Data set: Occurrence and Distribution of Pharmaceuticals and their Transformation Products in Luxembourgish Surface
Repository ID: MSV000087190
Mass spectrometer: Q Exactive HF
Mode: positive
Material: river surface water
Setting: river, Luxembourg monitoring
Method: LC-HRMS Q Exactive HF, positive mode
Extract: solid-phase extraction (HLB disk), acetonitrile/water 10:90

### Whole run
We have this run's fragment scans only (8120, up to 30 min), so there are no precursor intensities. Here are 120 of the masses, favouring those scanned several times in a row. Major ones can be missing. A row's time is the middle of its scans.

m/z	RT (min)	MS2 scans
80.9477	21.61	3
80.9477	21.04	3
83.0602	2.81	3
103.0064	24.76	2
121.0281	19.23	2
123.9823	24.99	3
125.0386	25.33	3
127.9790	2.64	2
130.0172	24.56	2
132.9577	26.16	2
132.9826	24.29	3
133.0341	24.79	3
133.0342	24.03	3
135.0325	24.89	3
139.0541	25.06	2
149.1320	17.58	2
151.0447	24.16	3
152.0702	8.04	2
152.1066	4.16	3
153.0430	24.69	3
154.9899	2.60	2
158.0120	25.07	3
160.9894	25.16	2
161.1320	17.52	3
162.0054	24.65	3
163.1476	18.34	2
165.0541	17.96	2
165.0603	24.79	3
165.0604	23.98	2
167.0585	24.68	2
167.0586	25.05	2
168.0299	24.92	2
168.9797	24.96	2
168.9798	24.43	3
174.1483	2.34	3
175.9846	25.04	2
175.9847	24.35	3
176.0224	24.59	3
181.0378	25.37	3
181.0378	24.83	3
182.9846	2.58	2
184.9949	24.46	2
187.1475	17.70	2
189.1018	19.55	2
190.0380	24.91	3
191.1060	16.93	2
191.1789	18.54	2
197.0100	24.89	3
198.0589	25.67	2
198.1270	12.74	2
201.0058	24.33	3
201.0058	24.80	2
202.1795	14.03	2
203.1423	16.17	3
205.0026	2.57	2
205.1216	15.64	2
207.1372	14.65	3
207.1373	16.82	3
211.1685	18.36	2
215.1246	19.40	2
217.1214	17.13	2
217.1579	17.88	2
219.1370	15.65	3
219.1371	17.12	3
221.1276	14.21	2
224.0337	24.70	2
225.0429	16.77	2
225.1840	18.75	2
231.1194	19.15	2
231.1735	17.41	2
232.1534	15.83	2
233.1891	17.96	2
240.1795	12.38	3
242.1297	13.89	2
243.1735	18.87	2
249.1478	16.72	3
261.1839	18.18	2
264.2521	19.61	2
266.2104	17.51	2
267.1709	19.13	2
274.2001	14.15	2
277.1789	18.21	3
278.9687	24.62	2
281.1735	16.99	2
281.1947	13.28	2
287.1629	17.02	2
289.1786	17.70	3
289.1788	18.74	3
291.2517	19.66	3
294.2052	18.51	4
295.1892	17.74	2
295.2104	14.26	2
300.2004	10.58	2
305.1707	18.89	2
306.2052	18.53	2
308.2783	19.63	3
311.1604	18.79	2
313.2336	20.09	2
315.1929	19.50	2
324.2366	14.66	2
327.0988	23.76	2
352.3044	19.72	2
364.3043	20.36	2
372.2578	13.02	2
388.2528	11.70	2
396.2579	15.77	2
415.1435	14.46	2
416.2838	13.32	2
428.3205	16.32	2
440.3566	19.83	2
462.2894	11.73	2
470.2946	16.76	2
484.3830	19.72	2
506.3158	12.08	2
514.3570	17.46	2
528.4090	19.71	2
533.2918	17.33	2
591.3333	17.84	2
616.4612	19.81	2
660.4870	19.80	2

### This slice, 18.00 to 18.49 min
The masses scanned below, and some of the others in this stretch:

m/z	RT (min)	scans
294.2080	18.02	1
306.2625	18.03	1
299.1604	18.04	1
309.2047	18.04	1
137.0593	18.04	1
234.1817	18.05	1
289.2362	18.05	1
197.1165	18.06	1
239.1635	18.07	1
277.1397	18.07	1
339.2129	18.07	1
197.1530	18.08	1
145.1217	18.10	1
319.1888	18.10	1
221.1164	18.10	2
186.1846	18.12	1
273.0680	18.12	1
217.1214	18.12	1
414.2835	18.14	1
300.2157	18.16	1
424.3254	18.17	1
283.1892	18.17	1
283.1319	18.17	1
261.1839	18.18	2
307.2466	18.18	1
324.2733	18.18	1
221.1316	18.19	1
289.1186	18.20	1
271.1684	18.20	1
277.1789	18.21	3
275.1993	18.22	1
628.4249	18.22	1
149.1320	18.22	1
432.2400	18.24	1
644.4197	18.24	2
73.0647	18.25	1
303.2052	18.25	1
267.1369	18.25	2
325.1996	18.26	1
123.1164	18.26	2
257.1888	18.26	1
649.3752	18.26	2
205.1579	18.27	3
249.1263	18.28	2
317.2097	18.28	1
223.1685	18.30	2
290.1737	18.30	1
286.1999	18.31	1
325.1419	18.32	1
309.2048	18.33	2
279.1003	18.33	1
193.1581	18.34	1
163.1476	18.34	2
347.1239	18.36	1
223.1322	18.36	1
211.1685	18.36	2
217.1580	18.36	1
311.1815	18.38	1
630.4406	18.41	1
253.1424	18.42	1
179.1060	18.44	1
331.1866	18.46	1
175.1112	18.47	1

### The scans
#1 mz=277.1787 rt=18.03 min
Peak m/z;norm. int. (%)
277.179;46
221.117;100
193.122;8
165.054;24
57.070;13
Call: Ion formula C17H25O3+; adduct and structure open.
Fragment ions:
277.179 precursor
221.117 C13H17O3+
193.122 C12H17O2+
165.054 C9H9O3+
57.070 C4H9+

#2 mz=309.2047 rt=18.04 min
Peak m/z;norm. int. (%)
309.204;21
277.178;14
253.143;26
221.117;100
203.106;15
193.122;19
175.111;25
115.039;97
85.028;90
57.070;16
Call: Ion formula C18H29O4+; adduct and structure open.
Fragment ions:
309.204 precursor
277.178 C17H25O3+
253.143 C14H21O4+
221.117 C13H17O3+
193.122 C12H17O2+
175.111 C12H15O+
115.039 C5H7O3+
85.028 C4H5O2+
57.070 C4H9+

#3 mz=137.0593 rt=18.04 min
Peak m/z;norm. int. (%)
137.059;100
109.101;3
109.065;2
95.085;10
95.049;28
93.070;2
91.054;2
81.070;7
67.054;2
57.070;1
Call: Ion formula C8H9O2+; adduct and structure open.
Fragment ions:
137.059 precursor
109.065 C7H9O+
95.049 C6H7O+
93.070 C7H9+
91.054 C7H7+
81.070 C6H9+
67.054 C5H7+

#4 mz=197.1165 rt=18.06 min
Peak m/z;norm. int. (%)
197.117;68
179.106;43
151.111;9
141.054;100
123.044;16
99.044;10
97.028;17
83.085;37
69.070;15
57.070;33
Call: Ion formula C11H17O3+; adduct and structure open.
Fragment ions:
197.117 precursor
179.106 C11H15O2+
151.111 C10H15O+
141.054 C7H9O3+
123.044 C7H7O2+
99.044 C5H7O2+
97.028 C5H5O2+
83.085 C6H11+
69.070 C5H9+
57.070 C4H9+

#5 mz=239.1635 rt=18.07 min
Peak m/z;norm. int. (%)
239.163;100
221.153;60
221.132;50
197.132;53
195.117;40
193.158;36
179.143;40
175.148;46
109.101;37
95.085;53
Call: Ion formula C14H23O3+; adduct and structure open.
Fragment ions:
239.163 precursor
221.153 C14H21O2+
193.158 C13H21O+
179.143 C12H19O+
175.148 C13H19+
109.101 C8H13+
95.085 C7H11+

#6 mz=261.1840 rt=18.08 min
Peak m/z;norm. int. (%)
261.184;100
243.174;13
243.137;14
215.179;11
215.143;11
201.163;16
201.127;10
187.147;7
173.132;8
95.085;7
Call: Ion formula C17H25O2+; adduct and structure open.
Fragment ions:
261.184 precursor
243.174 C17H23O+
215.179 C16H23+
215.143 C15H19O+
201.163 C15H21+
201.127 C14H17O+
187.147 C14H19+
173.132 C13H17+
95.085 C7H11+

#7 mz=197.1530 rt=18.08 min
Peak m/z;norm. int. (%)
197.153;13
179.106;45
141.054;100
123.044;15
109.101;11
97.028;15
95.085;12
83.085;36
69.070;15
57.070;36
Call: Ion formula C12H21O2+; adduct and structure open.

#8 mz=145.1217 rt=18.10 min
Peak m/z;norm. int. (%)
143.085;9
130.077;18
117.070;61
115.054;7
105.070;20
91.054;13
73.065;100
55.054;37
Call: Ion formula C8H17O2+; adduct and structure open.
Fragment ions:
73.065 C4H9O+
55.054 C4H7+

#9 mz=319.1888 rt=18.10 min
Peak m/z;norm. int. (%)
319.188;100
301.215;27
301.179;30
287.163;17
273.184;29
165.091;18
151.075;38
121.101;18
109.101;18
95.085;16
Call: Ion formula C19H27O4+; adduct and structure open.
Fragment ions:
319.188 precursor
301.179 C19H25O3+
287.163 C18H23O3+
273.184 C18H25O2+
165.091 C10H13O2+
151.075 C9H11O2+
121.101 C9H13+
109.101 C8H13+
95.085 C7H11+

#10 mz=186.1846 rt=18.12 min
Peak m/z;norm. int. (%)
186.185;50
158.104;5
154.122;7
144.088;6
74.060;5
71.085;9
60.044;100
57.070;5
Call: Likely formula C11H23NO ([M+H]+, ion C11H24NO+).
Fragment ions:
186.185 precursor
74.060 C3H8NO+
71.085 C5H11+
60.044 C2H6NO+
57.070 C4H9+

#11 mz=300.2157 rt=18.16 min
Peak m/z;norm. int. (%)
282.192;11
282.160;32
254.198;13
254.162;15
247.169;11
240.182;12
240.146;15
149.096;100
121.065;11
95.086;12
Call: Likely formula C16H26O4 ([M+NH4]+, ion C16H30NO4+). This scan alone may not settle the call.
Fragment ions:
247.169 C16H23O2+
149.096 C10H13O+
121.065 C8H9O+
95.086 C7H11+

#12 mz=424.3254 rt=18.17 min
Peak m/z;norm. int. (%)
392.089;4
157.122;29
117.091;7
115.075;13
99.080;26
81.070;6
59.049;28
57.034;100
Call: [M+NH4]+ of C21H42O7; best candidate, uncertain: C=CCOCC(C)OCC(C)OCC(C)OCC(C)OCC(C)OCC(C)O.
Candidates for C21H42O7 [M+NH4]+, with the chance of each:
60% C=CCOCC(C)OCC(C)OCC(C)OCC(C)OCC(C)OCC(C)O
3% C=CCOC(C)COC(C)COC(C)COC(C)COC(C)COC(C)CO (in silico)
37% none of these
Fragment ions:
157.122 C9H17O2+
117.091 C6H13O2+
115.075 C6H11O2+
99.080 C6H11O+
81.070 C6H9+
59.049 C3H7O+
57.034 C3H5O+

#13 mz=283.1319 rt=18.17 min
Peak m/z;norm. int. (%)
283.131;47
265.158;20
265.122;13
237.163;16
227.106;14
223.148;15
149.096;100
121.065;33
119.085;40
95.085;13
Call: Tentative composition C18H19O3+.
Fragment ions:
283.131 precursor
265.122 C18H17O2+
227.106 C15H15O2+
149.096 C10H13O+
121.065 C8H9O+
119.085 C9H11+
95.085 C7H11+

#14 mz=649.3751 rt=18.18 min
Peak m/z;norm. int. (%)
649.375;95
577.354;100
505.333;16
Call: Likely formula C30H58O13 ([M+Na]+, ion C30H58NaO13+).
Candidates for C30H58O13 [M+Na]+, with the chance of each:
12% CCCCCCCCC(=O)OCCOCCOCCOCCOCCOCCOCCOCCOCCOCCC(=O)O
88% none of these

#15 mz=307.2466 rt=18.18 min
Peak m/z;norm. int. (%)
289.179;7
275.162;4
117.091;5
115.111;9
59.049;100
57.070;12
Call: Likely formula C16H34O5 ([M+H]+, ion C16H35O5+).
Fragment ions:
117.091 C6H13O2+
115.111 C7H15O+
59.049 C3H7O+
57.070 C4H9+

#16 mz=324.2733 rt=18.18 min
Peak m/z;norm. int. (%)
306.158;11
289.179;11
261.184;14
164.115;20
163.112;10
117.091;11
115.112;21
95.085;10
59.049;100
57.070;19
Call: Elutes with scan 15, and the two masses fit one molecule, C16H34O5, as [M+H]+ there and [M+NH4]+ here. That would make the ion C16H38NO5+.
Candidates for C16H34O5 [M+NH4]+, with the chance of each:
38% 3-[3-[3-(3-butoxypropoxy)propoxy]propoxy]propan-1-ol, CCCCOCCCOCCCOCCCOCCCO
62% none of these
Fragment ions:
163.112 C11H15O+
117.091 C6H13O2+
115.112 C7H15O+
95.085 C7H11+
59.049 C3H7O+
57.070 C4H9+

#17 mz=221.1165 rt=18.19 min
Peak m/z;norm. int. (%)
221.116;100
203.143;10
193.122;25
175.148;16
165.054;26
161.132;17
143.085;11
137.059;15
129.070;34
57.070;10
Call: Tentative composition C13H17O3+.
Fragment ions:
221.116 precursor
193.122 C12H17O2+
165.054 C9H9O3+
143.085 C11H11+
137.059 C8H9O2+
129.070 C10H9+
57.070 C4H9+

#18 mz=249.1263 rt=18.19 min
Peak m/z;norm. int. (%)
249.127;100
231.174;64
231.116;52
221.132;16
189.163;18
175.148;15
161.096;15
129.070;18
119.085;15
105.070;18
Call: Tentative composition C10H21N2O3S+. This spectrum alone may not be enough to confirm it.
Fragment ions:
249.127 precursor
231.116 C10H19N2O2S+
221.132 C9H21N2O2S+
129.070 C10H9+
119.085 C9H11+
105.070 C8H9+

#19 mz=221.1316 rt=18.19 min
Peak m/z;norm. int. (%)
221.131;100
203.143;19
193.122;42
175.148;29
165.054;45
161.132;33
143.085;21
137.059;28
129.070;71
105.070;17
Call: Ion formula C17H17+; adduct and structure open.

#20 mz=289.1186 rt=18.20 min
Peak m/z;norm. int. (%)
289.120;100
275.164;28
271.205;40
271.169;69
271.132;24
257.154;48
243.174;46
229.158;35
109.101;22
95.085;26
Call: Tentative composition C18H18NaO2+. This ion alone may not settle the call.

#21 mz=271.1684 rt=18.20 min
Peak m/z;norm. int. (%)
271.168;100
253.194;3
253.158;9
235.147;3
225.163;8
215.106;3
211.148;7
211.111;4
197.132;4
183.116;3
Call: Ion formula C18H23O2+; adduct and structure open.
Fragment ions:
271.168 precursor
253.158 C18H21O+
235.147 C18H19+
225.163 C17H21+
215.106 C14H15O2+
211.148 C16H19+
211.111 C15H15O+
197.132 C15H17+
183.116 C14H15+

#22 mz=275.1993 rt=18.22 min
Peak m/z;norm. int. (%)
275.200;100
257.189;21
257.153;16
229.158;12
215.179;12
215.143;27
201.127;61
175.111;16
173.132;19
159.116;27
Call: Ion formula C18H27O2+; adduct and structure open.
Fragment ions:
275.200 precursor
257.189 C18H25O+
229.158 C16H21O+
215.179 C16H23+
215.143 C15H19O+
201.127 C14H17O+
175.111 C12H15O+
173.132 C13H17+
159.116 C12H15+

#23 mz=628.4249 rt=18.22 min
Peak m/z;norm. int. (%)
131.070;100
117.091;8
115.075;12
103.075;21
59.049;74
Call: Likely formula C30H58O12 ([M+NH4]+, ion C30H62NO12+).
Fragment ions:
131.070 C6H11O3+
117.091 C6H13O2+
115.075 C6H11O2+
103.075 C5H11O2+
59.049 C3H7O+

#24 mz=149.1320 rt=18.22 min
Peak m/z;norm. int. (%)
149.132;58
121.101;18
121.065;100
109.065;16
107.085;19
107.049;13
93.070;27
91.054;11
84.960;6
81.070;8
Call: Ion formula C11H17+; adduct and structure open. This scan alone may not settle the call.

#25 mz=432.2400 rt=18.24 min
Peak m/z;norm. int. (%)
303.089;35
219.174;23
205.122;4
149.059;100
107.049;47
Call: Tentative composition C21H38NO6S+.
Candidates for C21H34O6S [M+NH4]+, with the chance of each:
16% CC(C)(C)c1cc(CCC(=O)OCCCCS(=O)(=O)O)cc(C(C)(C)C)c1O (in silico)
84% none of these
Fragment ions:
303.089 C13H19O6S+
219.174 C15H23O+
205.122 C13H17O2+
149.059 C9H9O2+
107.049 C7H7O+

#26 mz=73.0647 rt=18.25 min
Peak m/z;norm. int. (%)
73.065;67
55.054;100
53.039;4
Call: Likely formula C4H8O ([M+H]+, ion C4H9O+).
Candidates for C4H8O [M+H]+, with the chance of each:
47% Butanone, CCC(C)=O
11% 2-methylpropanal, CC(C)C=O
42% none of these
Fragment ions:
73.065 precursor
55.054 C4H7+

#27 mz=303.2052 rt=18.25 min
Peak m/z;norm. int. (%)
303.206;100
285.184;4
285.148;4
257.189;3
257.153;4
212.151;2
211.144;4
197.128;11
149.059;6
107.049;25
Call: Candidate ion formulas, none certain: C18H27N2O2+ 0.21. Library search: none.

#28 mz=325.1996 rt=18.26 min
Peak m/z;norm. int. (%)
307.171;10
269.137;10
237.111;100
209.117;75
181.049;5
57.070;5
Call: Likely formula C18H28O5 ([M+H]+, ion C18H29O5+). This scan alone may not settle the call.
Fragment ions:
269.137 C14H21O5+
237.111 C13H17O4+
209.117 C12H17O3+
181.049 C9H9O4+
57.070 C4H9+

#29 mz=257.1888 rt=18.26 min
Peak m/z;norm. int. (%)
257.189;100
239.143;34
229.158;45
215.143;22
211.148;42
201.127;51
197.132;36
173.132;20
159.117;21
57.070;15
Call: Ion formula C18H25O+; adduct and structure open.
Fragment ions:
257.189 precursor
229.158 C16H21O+
215.143 C15H19O+
211.148 C16H19+
201.127 C14H17O+
197.132 C15H17+
173.132 C13H17+
159.117 C12H15+
57.070 C4H9+

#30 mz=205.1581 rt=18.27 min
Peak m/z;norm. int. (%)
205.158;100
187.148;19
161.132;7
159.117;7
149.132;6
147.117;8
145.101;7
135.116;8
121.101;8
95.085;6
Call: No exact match. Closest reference: b-Caryophyllene oxide, C=C1CCC2OC2(C)CCC2C1CC2(C)C ([M+H]+ 221.1900), shifted by -16.0313 (-CH4). 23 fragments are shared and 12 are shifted. That gives C14H20O ([M+H]+). Treat the relationship as a lead only.
Fragment ions:
205.158 precursor
187.148 C14H19+
161.132 C12H17+
159.117 C12H15+
149.132 C11H17+
147.117 C11H15+
145.101 C11H13+
135.116 C10H15+
121.101 C9H13+
95.085 C7H11+

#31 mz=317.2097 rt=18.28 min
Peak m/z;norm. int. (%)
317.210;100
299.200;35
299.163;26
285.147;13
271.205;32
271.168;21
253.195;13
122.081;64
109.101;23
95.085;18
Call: Tentative composition C20H29O3+.
Candidates for C20H28O3 [M+H]+, with the chance of each:
21% CC(C)(O)c1ccc2c(c1)CCC1C(C)(C(=O)O)CCCC21C
12% 12-hydroxy-kaura-9(11),16-dien-18-oic acid, C=C1CC23CCC4C(C)(C(=O)O)CCCC4(C)C2=CC(O)C1C3
3% CC1(C(=O)O)CCCC2(C)C3=CCC4CC3(C=C4CO)CCC12
64% none of these
Fragment ions:
317.210 precursor
299.200 C20H27O2+
271.205 C19H27O+
271.168 C18H23O2+
253.195 C19H25+
109.101 C8H13+
95.085 C7H11+

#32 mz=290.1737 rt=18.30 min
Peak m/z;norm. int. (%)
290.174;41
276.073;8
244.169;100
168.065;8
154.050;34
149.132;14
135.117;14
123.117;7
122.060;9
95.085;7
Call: Ion formula C17H24NO3+; adduct and structure open.
Fragment ions:
290.174 precursor
244.169 C16H22NO+
168.065 C8H10NO3+
154.050 C7H8NO3+
149.132 C11H17+
135.117 C10H15+
123.117 C9H15+
122.060 C7H8NO+
95.085 C7H11+

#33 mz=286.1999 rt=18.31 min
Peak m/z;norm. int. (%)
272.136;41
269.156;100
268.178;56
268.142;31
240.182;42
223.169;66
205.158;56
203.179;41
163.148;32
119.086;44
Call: Tentative composition C15H28NO4+.

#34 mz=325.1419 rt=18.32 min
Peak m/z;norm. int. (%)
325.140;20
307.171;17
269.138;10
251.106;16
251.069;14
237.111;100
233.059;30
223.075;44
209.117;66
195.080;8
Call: Reads as calcium adduct ion (CaC14H25N2O4+).

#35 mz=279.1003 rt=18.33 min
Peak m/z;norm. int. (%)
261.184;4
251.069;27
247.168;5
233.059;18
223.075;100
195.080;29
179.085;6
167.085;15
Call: Likely formula C18H14O3 ([M+H]+, ion C18H15O3+).
Candidates, with the chance of each:
49% 2-ethoxy-3-phenylnaphthalene-1,4-dione, CCOC1=C(c2ccccc2)C(=O)c2ccccc2C1=O as [M+H]+
7% 2-ethoxy-6-phenylnaphthalene-1,4-dione, CCOC1=CC(=O)c2cc(-c3ccccc3)ccc2C1=O as [M+H]+
4% ethyl 2-[3-(2-hydroxyphenyl)prop-2-enoyl]benzoate, CCOC(=O)c1ccccc1C(=O)C=Cc1ccccc1O as [M+H-H2O]+
3% CCOC1=C(c2ccccc2)C(=O)C(=O)c2ccccc21 as [M+H]+ (in silico)
37% none of these
Fragment ions:
251.069 C16H11O3+
233.059 C16H9O2+
223.075 C15H11O2+
195.080 C14H11O+
179.085 C14H11+
167.085 C13H11+

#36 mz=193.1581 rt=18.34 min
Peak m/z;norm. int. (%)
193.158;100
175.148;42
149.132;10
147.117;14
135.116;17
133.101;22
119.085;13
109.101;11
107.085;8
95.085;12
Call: Ion formula C13H21O+; adduct and structure open.
Fragment ions:
193.158 precursor
175.148 C13H19+
149.132 C11H17+
147.117 C11H15+
135.116 C10H15+
133.101 C10H13+
119.085 C9H11+
109.101 C8H13+
107.085 C8H11+
95.085 C7H11+

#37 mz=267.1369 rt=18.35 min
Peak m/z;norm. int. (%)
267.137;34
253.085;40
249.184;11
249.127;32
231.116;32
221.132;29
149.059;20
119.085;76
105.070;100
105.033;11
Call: Tentative composition C18H19O2+.
Fragment ions:
267.137 precursor
249.127 C18H17O+
231.116 C18H15+
221.132 C17H17+
149.059 C9H9O2+
119.085 C9H11+
105.070 C8H9+
105.033 C7H5O+

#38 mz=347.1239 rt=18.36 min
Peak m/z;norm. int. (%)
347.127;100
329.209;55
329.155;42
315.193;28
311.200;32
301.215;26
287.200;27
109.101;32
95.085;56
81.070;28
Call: Tentative composition C20H20NaO4+. This ion alone may not settle the call.

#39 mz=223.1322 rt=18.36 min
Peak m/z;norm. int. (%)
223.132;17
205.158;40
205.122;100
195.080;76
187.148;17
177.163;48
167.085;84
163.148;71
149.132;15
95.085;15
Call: Likely formula C13H18O3 ([M+H]+, ion C13H19O3+).

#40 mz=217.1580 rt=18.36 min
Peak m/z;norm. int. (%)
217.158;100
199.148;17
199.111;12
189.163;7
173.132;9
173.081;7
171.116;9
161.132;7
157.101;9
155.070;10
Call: Ion formula C15H21O+; adduct and structure open.
Fragment ions:
217.158 precursor
199.148 C15H19+
189.163 C14H21+
173.132 C13H17+
171.116 C13H15+
161.132 C12H17+
157.101 C12H13+

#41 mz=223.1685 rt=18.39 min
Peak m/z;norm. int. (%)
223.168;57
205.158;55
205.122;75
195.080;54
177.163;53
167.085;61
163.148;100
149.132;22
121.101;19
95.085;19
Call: Likely formula C14H22O2 ([M+H]+, ion C14H23O2+).
Fragment ions:
223.168 precursor
205.158 C14H21O+
177.163 C13H21+
163.148 C12H19+
149.132 C11H17+
121.101 C9H13+
95.085 C7H11+

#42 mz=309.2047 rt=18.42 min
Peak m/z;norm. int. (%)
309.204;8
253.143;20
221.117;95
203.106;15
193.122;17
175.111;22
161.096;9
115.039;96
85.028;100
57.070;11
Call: Ion formula C18H29O4+; adduct and structure open.
Fragment ions:
309.204 precursor
253.143 C14H21O4+
221.117 C13H17O3+
193.122 C12H17O2+
175.111 C12H15O+
161.096 C11H13O+
115.039 C5H7O3+
85.028 C4H5O2+
57.070 C4H9+

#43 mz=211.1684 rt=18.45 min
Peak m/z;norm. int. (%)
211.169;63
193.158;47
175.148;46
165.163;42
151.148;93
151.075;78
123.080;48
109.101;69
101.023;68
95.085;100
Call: Ion formula C13H23O2+; adduct and structure open.
Fragment ions:
211.169 precursor
193.158 C13H21O+
175.148 C13H19+
165.163 C12H21+
151.148 C11H19+
123.080 C8H11O+
109.101 C8H13+
95.085 C7H11+

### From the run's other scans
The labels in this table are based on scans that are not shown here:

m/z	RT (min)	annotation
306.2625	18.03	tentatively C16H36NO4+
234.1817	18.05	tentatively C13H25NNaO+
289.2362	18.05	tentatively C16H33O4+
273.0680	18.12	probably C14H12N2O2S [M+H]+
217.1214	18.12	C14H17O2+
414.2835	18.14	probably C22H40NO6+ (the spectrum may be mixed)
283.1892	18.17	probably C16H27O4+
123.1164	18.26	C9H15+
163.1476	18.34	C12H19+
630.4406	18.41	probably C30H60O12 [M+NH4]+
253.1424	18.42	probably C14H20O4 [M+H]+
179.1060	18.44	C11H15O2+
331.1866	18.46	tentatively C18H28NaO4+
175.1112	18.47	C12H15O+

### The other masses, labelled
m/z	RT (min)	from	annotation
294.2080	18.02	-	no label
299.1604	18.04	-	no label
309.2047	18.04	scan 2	C18H29O4+
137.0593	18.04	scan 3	C8H9O2+
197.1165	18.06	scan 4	C11H17O3+
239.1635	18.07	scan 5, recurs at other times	C14H23O3+ (perhaps background, or a peak's tail)
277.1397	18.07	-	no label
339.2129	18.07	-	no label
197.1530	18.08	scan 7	probably C12H21O2+
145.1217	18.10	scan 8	C8H17O2+
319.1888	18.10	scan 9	C19H27O4+
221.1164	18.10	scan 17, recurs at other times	tentatively C13H17O3+ (perhaps background, or a peak's tail)
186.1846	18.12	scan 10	probably C11H23NO [M+H]+
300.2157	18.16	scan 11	probably C16H26O4 [M+NH4]+
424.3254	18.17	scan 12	tentatively C=CCOCC(C)OCC(C)OCC(C)OCC(C)OCC(C)OCC(C)O, C21H42O7 [M+NH4]+, usually a lab contaminant
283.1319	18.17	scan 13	tentatively C18H19O3+
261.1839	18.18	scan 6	C17H25O2+
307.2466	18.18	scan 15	probably C16H34O5 [M+H]+
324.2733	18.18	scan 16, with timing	probably [M+NH4]+ of the molecule that gives 307.2466 (C16H34O5)
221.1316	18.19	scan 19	probably C17H17+
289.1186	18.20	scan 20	tentatively C18H18NaO2+
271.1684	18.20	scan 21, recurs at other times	C18H23O2+ (perhaps background, or a peak's tail)
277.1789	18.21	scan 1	C17H25O3+
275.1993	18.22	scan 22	C18H27O2+
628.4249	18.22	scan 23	probably C30H58O12 [M+NH4]+
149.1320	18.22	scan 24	probably C11H17+
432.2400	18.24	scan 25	tentatively C21H38NO6S+
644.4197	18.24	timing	probably [M+NH4]+ of the molecule that gives 649.3752 (C30H58O13)
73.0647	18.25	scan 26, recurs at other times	probably C4H8O [M+H]+ (perhaps background, or a peak's tail)
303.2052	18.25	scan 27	no label
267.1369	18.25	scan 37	tentatively C18H19O2+
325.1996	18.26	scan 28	probably C18H28O5 [M+H]+
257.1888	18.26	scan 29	C18H25O+
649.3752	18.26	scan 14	probably C30H58O13 [M+Na]+
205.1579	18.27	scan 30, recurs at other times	probably C14H20O [M+H]+ (perhaps background, or a peak's tail)
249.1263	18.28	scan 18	tentatively C10H21N2O3S+
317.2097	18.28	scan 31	tentatively C20H29O3+
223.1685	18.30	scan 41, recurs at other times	probably C14H22O2 [M+H]+ (perhaps background, or a peak's tail)
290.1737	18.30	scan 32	C17H24NO3+
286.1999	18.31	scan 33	tentatively C15H28NO4+
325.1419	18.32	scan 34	probably a calcium adduct ion
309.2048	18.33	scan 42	C18H29O4+
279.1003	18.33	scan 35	probably C18H14O3 [M+H]+
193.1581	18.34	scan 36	C13H21O+
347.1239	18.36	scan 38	tentatively C20H20NaO4+
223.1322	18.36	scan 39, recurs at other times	probably C13H18O3 [M+H]+ (perhaps background, or a peak's tail)
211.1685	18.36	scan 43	C13H23O2+
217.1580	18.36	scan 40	C15H21O+
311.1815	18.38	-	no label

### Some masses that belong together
- At 18.18 min, 2 masses probably come from one molecule, C16H34O5: 307.2466 [M+H]+ and 324.2733 [M+NH4]+.
- At 18.26 min, 2 masses probably come from one molecule, C30H58O13: 649.3752 [M+Na]+ and 644.4197 [M+NH4]+.